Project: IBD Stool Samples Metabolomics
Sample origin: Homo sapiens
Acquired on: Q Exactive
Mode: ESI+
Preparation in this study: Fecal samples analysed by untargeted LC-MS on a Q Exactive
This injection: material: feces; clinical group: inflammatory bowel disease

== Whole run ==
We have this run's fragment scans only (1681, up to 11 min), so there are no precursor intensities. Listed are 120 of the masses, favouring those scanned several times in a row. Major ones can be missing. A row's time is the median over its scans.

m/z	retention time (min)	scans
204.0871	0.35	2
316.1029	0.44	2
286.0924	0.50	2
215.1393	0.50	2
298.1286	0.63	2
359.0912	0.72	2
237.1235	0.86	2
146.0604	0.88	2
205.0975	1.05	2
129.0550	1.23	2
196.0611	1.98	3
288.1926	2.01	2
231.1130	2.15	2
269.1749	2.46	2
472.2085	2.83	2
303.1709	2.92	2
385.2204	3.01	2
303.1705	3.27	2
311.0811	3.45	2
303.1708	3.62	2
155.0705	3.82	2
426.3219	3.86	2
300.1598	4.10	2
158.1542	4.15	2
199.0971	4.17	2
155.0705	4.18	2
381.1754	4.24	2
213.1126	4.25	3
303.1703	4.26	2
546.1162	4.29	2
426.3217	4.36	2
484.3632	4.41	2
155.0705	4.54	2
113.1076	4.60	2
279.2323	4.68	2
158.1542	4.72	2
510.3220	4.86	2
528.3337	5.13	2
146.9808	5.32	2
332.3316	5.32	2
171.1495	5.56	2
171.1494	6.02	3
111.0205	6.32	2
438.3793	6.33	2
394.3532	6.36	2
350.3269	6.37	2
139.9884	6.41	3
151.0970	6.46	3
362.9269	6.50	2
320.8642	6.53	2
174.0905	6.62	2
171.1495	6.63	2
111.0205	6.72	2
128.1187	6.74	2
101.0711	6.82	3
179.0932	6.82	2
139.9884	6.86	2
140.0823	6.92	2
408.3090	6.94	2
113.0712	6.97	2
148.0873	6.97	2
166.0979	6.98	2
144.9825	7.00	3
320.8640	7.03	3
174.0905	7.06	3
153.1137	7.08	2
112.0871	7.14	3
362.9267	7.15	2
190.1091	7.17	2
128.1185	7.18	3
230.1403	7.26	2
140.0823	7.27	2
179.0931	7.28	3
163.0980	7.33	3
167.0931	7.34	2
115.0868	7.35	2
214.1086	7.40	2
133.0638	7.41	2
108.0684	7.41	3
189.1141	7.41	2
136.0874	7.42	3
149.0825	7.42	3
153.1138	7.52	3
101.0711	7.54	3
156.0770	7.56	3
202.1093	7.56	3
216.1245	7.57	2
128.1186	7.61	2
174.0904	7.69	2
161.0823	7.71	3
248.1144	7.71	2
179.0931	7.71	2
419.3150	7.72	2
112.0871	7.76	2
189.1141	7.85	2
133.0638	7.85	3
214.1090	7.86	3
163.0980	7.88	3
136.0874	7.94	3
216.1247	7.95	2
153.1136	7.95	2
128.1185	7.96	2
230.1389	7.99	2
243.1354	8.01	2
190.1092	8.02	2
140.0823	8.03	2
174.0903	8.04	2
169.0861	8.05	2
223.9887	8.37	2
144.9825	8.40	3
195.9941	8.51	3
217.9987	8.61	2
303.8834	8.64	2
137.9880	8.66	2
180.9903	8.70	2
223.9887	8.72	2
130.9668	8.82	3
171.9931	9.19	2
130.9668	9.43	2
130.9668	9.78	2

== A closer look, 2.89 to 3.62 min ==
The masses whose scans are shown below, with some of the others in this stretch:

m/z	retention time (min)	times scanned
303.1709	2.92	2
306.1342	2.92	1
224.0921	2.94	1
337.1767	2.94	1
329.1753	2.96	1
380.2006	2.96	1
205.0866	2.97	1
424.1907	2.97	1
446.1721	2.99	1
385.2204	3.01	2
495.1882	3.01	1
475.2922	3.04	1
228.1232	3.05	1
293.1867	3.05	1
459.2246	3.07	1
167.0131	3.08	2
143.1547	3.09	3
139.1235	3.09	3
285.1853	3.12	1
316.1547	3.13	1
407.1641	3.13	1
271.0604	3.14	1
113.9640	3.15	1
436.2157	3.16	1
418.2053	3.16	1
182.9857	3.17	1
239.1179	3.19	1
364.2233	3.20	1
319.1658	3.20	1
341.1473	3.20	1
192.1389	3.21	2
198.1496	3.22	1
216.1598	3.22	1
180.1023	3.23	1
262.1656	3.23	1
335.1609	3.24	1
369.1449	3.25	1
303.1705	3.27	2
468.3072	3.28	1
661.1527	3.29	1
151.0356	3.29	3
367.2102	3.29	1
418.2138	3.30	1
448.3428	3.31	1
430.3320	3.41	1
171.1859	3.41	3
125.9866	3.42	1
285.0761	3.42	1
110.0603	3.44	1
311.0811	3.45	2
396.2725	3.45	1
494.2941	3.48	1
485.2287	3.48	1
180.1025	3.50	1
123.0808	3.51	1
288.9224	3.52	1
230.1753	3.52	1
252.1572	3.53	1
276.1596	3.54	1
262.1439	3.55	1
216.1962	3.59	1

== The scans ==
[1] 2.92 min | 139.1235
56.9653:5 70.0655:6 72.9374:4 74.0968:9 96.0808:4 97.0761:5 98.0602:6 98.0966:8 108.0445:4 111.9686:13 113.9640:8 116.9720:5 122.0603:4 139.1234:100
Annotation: Ion formula probably C8H15N2+. A better scan would help confirm this.

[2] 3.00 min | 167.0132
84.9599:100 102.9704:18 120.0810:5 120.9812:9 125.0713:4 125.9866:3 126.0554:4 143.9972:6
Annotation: Likely inorganic or metal-containing ion. Estimated probability 0.80.

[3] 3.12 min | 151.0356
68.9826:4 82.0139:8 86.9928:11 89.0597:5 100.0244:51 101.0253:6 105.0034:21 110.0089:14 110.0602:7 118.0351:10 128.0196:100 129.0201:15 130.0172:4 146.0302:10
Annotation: Probably not a sample metabolite as such: magnesium adduct ion, MgC5H7N2O2+. Estimated probability 0.79.

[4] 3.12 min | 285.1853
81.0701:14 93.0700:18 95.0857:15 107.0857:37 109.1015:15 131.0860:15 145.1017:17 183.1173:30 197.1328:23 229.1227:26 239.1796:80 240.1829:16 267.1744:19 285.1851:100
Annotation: Composition C19H25O2+; not identified further. Estimated probability 1.00.
Assigned peaks: 81.0701: C6H9+; 93.0700: C7H9+; 95.0857: C7H11+; 107.0857: C8H11+; 109.1015: C8H13+; 131.0860: C10H11+; 145.1017: C11H13+; 183.1173: C14H15+; 197.1328: C15H17+; 229.1227: C15H17O2+; 239.1796: C18H23+; 267.1744: C19H23O+; 285.1851: precursor

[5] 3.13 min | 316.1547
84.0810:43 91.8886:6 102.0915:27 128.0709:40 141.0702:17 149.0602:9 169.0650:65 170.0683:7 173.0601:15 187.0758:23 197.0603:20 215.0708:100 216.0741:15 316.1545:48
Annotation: C18H22NO4+; most likely C18H21NO4 as [M+H]+. No structure assigned. Estimated probability 0.87.
Assigned peaks: 84.0810: C5H10N+; 102.0915: C5H12NO+; 128.0709: C6H10NO2+; 141.0702: C11H9+; 149.0602: C9H9O2+; 169.0650: C12H9O+; 173.0601: C11H9O2+; 187.0758: C12H11O2+; 197.0603: C13H9O2+; 215.0708: C13H11O3+; 316.1545: precursor

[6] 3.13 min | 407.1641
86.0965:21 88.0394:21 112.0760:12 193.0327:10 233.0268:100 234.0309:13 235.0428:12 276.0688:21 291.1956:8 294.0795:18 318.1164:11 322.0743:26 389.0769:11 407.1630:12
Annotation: C20H27N2O5S+; most likely C20H26N2O5S as [M+H]+. No structure assigned. Estimated probability 0.94. Class: Carboxylic acids and derivatives.
Assigned peaks: 86.0965: C5H12N+; 88.0394: C3H6NO2+; 112.0760: C6H10NO+; 193.0327: C10H9O2S+; 233.0268: C12H9O3S+; 235.0428: C12H11O3S+; 276.0688: C14H14NO3S+; 291.1956: C18H27O3+; 294.0795: C14H16NO4S+; 318.1164: C17H20NO3S+; 322.0743: C15H16NO5S+; 407.1630: precursor

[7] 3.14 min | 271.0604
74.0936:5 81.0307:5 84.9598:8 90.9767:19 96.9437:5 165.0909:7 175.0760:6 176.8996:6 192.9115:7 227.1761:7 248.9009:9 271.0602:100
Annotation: Ion formula probably C15H11O5+.

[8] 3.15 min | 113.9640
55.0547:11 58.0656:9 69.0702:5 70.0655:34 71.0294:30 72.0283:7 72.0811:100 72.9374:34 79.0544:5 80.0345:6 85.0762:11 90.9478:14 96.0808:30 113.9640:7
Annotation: No confident match or formula.

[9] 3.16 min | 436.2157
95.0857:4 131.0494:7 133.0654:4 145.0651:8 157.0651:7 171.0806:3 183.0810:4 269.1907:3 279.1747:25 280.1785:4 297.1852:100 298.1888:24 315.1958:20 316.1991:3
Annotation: Ion formula probably C23H34NO5S+. Estimated probability 0.69.
Assigned peaks: 131.0494: C9H7O+; 145.0651: C10H9O+; 157.0651: C11H9O+; 183.0810: C13H11O+; 279.1747: C20H23O+; 297.1852: C20H25O2+; 315.1958: C20H27O3+

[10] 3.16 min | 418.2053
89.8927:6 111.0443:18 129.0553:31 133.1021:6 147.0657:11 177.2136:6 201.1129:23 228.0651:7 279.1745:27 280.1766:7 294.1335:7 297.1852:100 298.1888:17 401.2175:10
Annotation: Small ions: 147.0657 C6H11O4+, 129.0553 C6H9O3+, 111.0443 C6H7O2+. Ranked ion formulas (unconfirmed): C23H32NO4S+ 0.33.

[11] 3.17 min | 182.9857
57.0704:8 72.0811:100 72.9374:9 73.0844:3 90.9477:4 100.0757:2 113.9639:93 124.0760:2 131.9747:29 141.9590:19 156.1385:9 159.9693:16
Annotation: Probably not a sample metabolite as such: iron adduct ion, FeC5H7N2O2+. Estimated probability 0.82.

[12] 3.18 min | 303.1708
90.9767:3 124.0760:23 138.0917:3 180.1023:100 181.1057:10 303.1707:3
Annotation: Ion formula probably C17H23N2O3+. Estimated probability 0.53.
Assigned peaks: 124.0760: C7H10NO+; 180.1023: C10H14NO2+; 303.1707: precursor

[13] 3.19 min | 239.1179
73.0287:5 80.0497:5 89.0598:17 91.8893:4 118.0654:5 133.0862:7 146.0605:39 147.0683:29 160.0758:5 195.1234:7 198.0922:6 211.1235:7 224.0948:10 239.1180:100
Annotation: C15H15N2O+; most likely C15H14N2O as [M+H]+. No structure assigned. A better scan would help confirm this. Estimated probability 0.86.
Ranked candidates for C15H14N2O [M+H]+: 1-methyl-3-(pyridin-4-ylmethyl)-3H-indol-2-one, CN1C(=O)C(Cc2ccncc2)c2ccccc21 (0.09); 1-methyl-3-(pyridin-3-ylmethyl)-3H-indol-2-one, CN1C(=O)C(Cc2cccnc2)c2ccccc21 (0.03); not listed (0.88)
Assigned peaks: 80.0497: C5H6N+; 118.0654: C8H8N+; 146.0605: C9H8NO+; 147.0683: C9H9NO+•; 160.0758: C10H10NO+; 198.0922: C13H12NO+; 211.1235: C14H15N2+; 224.0948: C14H12N2O+•; 239.1180: precursor

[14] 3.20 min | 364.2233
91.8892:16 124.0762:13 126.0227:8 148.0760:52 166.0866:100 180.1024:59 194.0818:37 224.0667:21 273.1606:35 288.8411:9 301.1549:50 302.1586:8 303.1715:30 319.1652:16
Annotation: Mass differences fit C2H7N to 319.1652, C3H9NO2 to 273.1606. Ranked ion formulas (unconfirmed): C19H30N3O4+ 0.66. Top candidate: [M+H]+ of C19H29N3O4. Under C19H30N3O4+: assigned product ions: 319.1652 C17H23N2O4+, 303.1715 C17H23N2O3+, 301.1549 C17H21N2O3+, 273.1606 C16H21N2O2+, 224.0667 C9H10N3O4+, 194.0818 C10H12NO3+, 180.1024 C10H14NO2+, 166.0866 C9H12NO2+, 148.0760 C9H10NO+, 124.0762 C7H10NO+.

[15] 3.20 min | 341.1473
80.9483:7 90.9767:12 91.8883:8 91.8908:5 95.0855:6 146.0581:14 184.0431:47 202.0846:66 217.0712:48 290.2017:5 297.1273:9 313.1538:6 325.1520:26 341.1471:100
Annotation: Ion formula probably C17H22N2NaO4+. A better scan would help confirm this. Estimated probability 0.83.
Assigned peaks: 95.0855: C7H11+; 146.0581: C7H9NNaO+; 202.0846: C10H13NNaO2+; 217.0712: C10H12NNaO3+•; 313.1538: C16H22N2NaO3+; 341.1471: precursor

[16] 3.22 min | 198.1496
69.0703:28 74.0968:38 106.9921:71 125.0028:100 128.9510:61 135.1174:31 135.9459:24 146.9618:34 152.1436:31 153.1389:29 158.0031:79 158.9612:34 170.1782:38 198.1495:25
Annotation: Ion formula probably C11H20NO2+. This ion alone may not settle the call. Some main peaks are unassigned, so the spectrum may be mixed.

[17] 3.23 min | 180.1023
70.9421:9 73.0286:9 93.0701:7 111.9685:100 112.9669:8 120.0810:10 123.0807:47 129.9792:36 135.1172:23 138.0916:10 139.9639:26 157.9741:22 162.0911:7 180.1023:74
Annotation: Composition C10H14NO2+; not identified further. Some main peaks are unassigned, so the spectrum may be mixed.

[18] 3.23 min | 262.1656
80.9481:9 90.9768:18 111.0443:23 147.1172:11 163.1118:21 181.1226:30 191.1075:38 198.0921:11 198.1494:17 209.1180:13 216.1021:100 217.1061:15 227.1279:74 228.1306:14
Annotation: C12H24NO5+; most likely C12H20O5 as [M+NH4]+. No structure assigned. A better scan would help confirm this. Estimated probability 0.90.
Assigned peaks: 111.0443: C6H7O2+; 147.1172: C11H15+; 163.1118: C11H15O+; 181.1226: C11H17O2+; 191.1075: C12H15O2+; 198.1494: C11H20NO2+; 209.1180: C12H17O3+; 227.1279: C12H19O4+

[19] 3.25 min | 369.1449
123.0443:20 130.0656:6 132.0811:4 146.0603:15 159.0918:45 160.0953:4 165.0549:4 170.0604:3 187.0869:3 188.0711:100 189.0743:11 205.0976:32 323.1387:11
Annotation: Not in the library, but it fragments like a known compound (O=C(CCc1ccccc1)NC(Cc1c[nH]c2ccccc12)C(=O)O) offset by +31.9898 = +O2. 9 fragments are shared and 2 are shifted. Formula C20H20N2O5, [M+H]+. Most simply two more oxygens, position undetermined. The formula is firmer than the structure.
Assigned peaks: 123.0443: C7H7O2+; 130.0656: C9H8N+; 132.0811: C9H10N+; 146.0603: C9H8NO+; 159.0918: C10H11N2+; 165.0549: C9H9O3+; 170.0604: C11H8NO+; 187.0869: C11H11N2O+; 188.0711: C11H10NO2+; 205.0976: C11H13N2O2+; 323.1387: C19H19N2O3+

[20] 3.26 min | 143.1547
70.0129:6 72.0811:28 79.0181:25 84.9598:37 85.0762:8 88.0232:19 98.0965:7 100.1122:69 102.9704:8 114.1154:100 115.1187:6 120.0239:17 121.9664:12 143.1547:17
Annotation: C8H19N2+; most likely C8H18N2 as [M+H]+. No structure assigned. Estimated probability 0.74.
Assigned peaks: 72.0811: C4H10N+; 85.0762: C4H9N2+; 98.0965: C6H12N+; 100.1122: C6H14N+; 143.1547: precursor

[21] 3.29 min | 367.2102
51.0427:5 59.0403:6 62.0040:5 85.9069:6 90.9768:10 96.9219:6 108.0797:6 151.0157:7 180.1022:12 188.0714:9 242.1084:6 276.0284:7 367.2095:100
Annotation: Ion formula probably C18H32NaO6+. A better scan would help confirm this.

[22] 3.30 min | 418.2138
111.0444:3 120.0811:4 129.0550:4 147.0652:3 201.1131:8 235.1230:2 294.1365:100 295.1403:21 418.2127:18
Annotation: Ion formula probably C20H33N3NaO3S+. This ion alone may not settle the call.

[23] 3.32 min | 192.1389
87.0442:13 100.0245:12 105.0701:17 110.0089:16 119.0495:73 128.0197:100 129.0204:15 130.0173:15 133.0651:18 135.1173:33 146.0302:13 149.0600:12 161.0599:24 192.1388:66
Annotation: Ion formula probably C12H18NO+.

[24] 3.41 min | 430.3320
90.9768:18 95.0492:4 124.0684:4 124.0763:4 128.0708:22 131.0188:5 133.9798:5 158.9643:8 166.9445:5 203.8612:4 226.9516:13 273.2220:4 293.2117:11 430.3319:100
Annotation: Ion formula probably C27H44NO3+.

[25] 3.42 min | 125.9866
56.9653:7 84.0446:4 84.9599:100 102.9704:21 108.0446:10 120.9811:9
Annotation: Probably not a sample metabolite as such: calcium adduct ion, CaC3H4NO2+. Estimated probability 0.65.

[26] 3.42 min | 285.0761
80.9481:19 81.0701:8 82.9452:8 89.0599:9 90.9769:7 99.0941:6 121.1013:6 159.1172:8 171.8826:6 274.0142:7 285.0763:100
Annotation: Composition C16H13O5+; not identified further. A better scan would help confirm this.

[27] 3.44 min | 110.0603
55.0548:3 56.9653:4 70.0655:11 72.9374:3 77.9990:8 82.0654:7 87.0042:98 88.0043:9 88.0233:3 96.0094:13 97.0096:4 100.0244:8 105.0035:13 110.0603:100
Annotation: Ion formula probably C6H8NO+. May be an in-source fragment. Some main peaks are unassigned, so the spectrum may be mixed.

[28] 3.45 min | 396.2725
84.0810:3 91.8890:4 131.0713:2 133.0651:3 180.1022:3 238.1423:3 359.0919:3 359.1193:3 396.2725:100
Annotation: C20H39NNaO5+; most likely C20H39NO5 as [M+Na]+. No structure assigned. This ion alone may not settle the call. Estimated probability 0.78.
Assigned peaks: 84.0810: C5H10N+; 131.0713: C6H11O3+; 133.0651: C9H9O+; 180.1022: C10H14NO2+; 238.1423: C11H21NNaO3+; 396.2725: precursor

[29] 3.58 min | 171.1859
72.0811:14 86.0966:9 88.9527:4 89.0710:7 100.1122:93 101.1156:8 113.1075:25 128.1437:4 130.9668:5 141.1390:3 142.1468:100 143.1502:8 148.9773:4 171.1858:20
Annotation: C10H23N2+; most likely C10H22N2 as [M+H]+. No structure assigned. Estimated probability 0.89.
Ranked candidates for C10H22N2 [M+H]+: N,N,N',N'-tetraethylethene-1,2-diamine, CCN(C=CN(CC)CC)CC (0.17); not listed (0.83)
Assigned peaks: 72.0811: C4H10N+; 86.0966: C5H12N+; 100.1122: C6H14N+; 113.1075: C6H13N2+; 128.1437: C8H18N+; 171.1858: precursor

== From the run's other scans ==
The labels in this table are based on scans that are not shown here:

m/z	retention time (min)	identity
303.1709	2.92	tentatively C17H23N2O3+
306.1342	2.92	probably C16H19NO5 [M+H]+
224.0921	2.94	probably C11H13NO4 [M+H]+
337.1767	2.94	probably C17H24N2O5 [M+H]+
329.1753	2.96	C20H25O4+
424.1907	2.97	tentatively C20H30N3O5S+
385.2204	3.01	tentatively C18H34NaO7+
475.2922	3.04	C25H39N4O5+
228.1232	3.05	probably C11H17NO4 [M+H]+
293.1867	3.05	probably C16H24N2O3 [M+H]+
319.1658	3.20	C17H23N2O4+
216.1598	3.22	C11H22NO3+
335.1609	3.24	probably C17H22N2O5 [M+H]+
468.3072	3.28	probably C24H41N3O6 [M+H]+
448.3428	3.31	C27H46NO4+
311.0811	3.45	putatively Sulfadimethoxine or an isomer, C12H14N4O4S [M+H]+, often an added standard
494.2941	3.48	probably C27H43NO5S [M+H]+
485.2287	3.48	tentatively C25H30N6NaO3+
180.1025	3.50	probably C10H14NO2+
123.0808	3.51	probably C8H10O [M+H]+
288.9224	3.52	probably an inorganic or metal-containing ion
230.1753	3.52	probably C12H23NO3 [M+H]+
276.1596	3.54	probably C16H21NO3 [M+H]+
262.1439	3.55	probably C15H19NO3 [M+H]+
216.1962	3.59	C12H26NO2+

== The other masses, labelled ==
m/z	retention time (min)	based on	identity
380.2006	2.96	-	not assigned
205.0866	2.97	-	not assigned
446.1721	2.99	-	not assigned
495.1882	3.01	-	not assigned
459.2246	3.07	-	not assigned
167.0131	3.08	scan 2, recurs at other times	probably an inorganic or metal-containing ion (perhaps background, or a peak's tail)
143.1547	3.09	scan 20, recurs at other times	probably C8H18N2 [M+H]+ (perhaps background, or a peak's tail)
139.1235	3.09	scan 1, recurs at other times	tentatively C8H15N2+ (perhaps background, or a peak's tail)
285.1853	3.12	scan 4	C19H25O2+
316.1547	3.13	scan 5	probably C18H21NO4 [M+H]+
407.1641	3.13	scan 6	probably C20H26N2O5S [M+H]+
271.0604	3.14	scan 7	tentatively C15H11O5+
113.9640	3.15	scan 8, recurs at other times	not assigned (perhaps background, or a peak's tail)
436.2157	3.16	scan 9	tentatively C23H34NO5S+
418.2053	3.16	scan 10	not assigned
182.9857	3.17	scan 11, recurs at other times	probably an iron adduct ion (perhaps background, or a peak's tail)
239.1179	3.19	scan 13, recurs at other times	probably C15H14N2O [M+H]+ (perhaps background, or a peak's tail)
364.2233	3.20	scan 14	not assigned
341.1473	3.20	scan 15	tentatively C17H22N2NaO4+
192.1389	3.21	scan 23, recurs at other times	tentatively C12H18NO+ (perhaps background, or a peak's tail)
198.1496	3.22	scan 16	tentatively C11H20NO2+ (the spectrum may be mixed)
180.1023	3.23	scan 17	probably C10H14NO2+ (the spectrum may be mixed)
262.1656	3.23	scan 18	probably C12H20O5 [M+NH4]+
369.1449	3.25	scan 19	probably C20H20N2O5 [M+H]+
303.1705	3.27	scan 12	tentatively C17H23N2O3+
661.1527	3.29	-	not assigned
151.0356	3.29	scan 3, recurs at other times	probably a magnesium adduct ion (perhaps background, or a peak's tail)
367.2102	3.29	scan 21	tentatively C18H32NaO6+
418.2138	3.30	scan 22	tentatively C20H33N3NaO3S+
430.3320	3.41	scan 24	tentatively C27H44NO3+
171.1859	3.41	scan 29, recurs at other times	probably C10H22N2 [M+H]+ (perhaps background, or a peak's tail)
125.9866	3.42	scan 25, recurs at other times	probably a calcium adduct ion (perhaps background, or a peak's tail)
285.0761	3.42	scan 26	probably C16H13O5+
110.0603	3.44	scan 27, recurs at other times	tentatively C6H8NO+ (the spectrum may be mixed) (perhaps background, or a peak's tail)
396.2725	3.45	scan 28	probably C20H39NO5 [M+Na]+
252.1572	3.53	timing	probably [M+Na]+ of the molecule that gives 230.1753 (C12H23NO3)

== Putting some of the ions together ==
- At 3.52 min, 2 masses probably come from one molecule, C12H23NO3: 230.1753 [M+H]+ and 252.1572 [M+Na]+.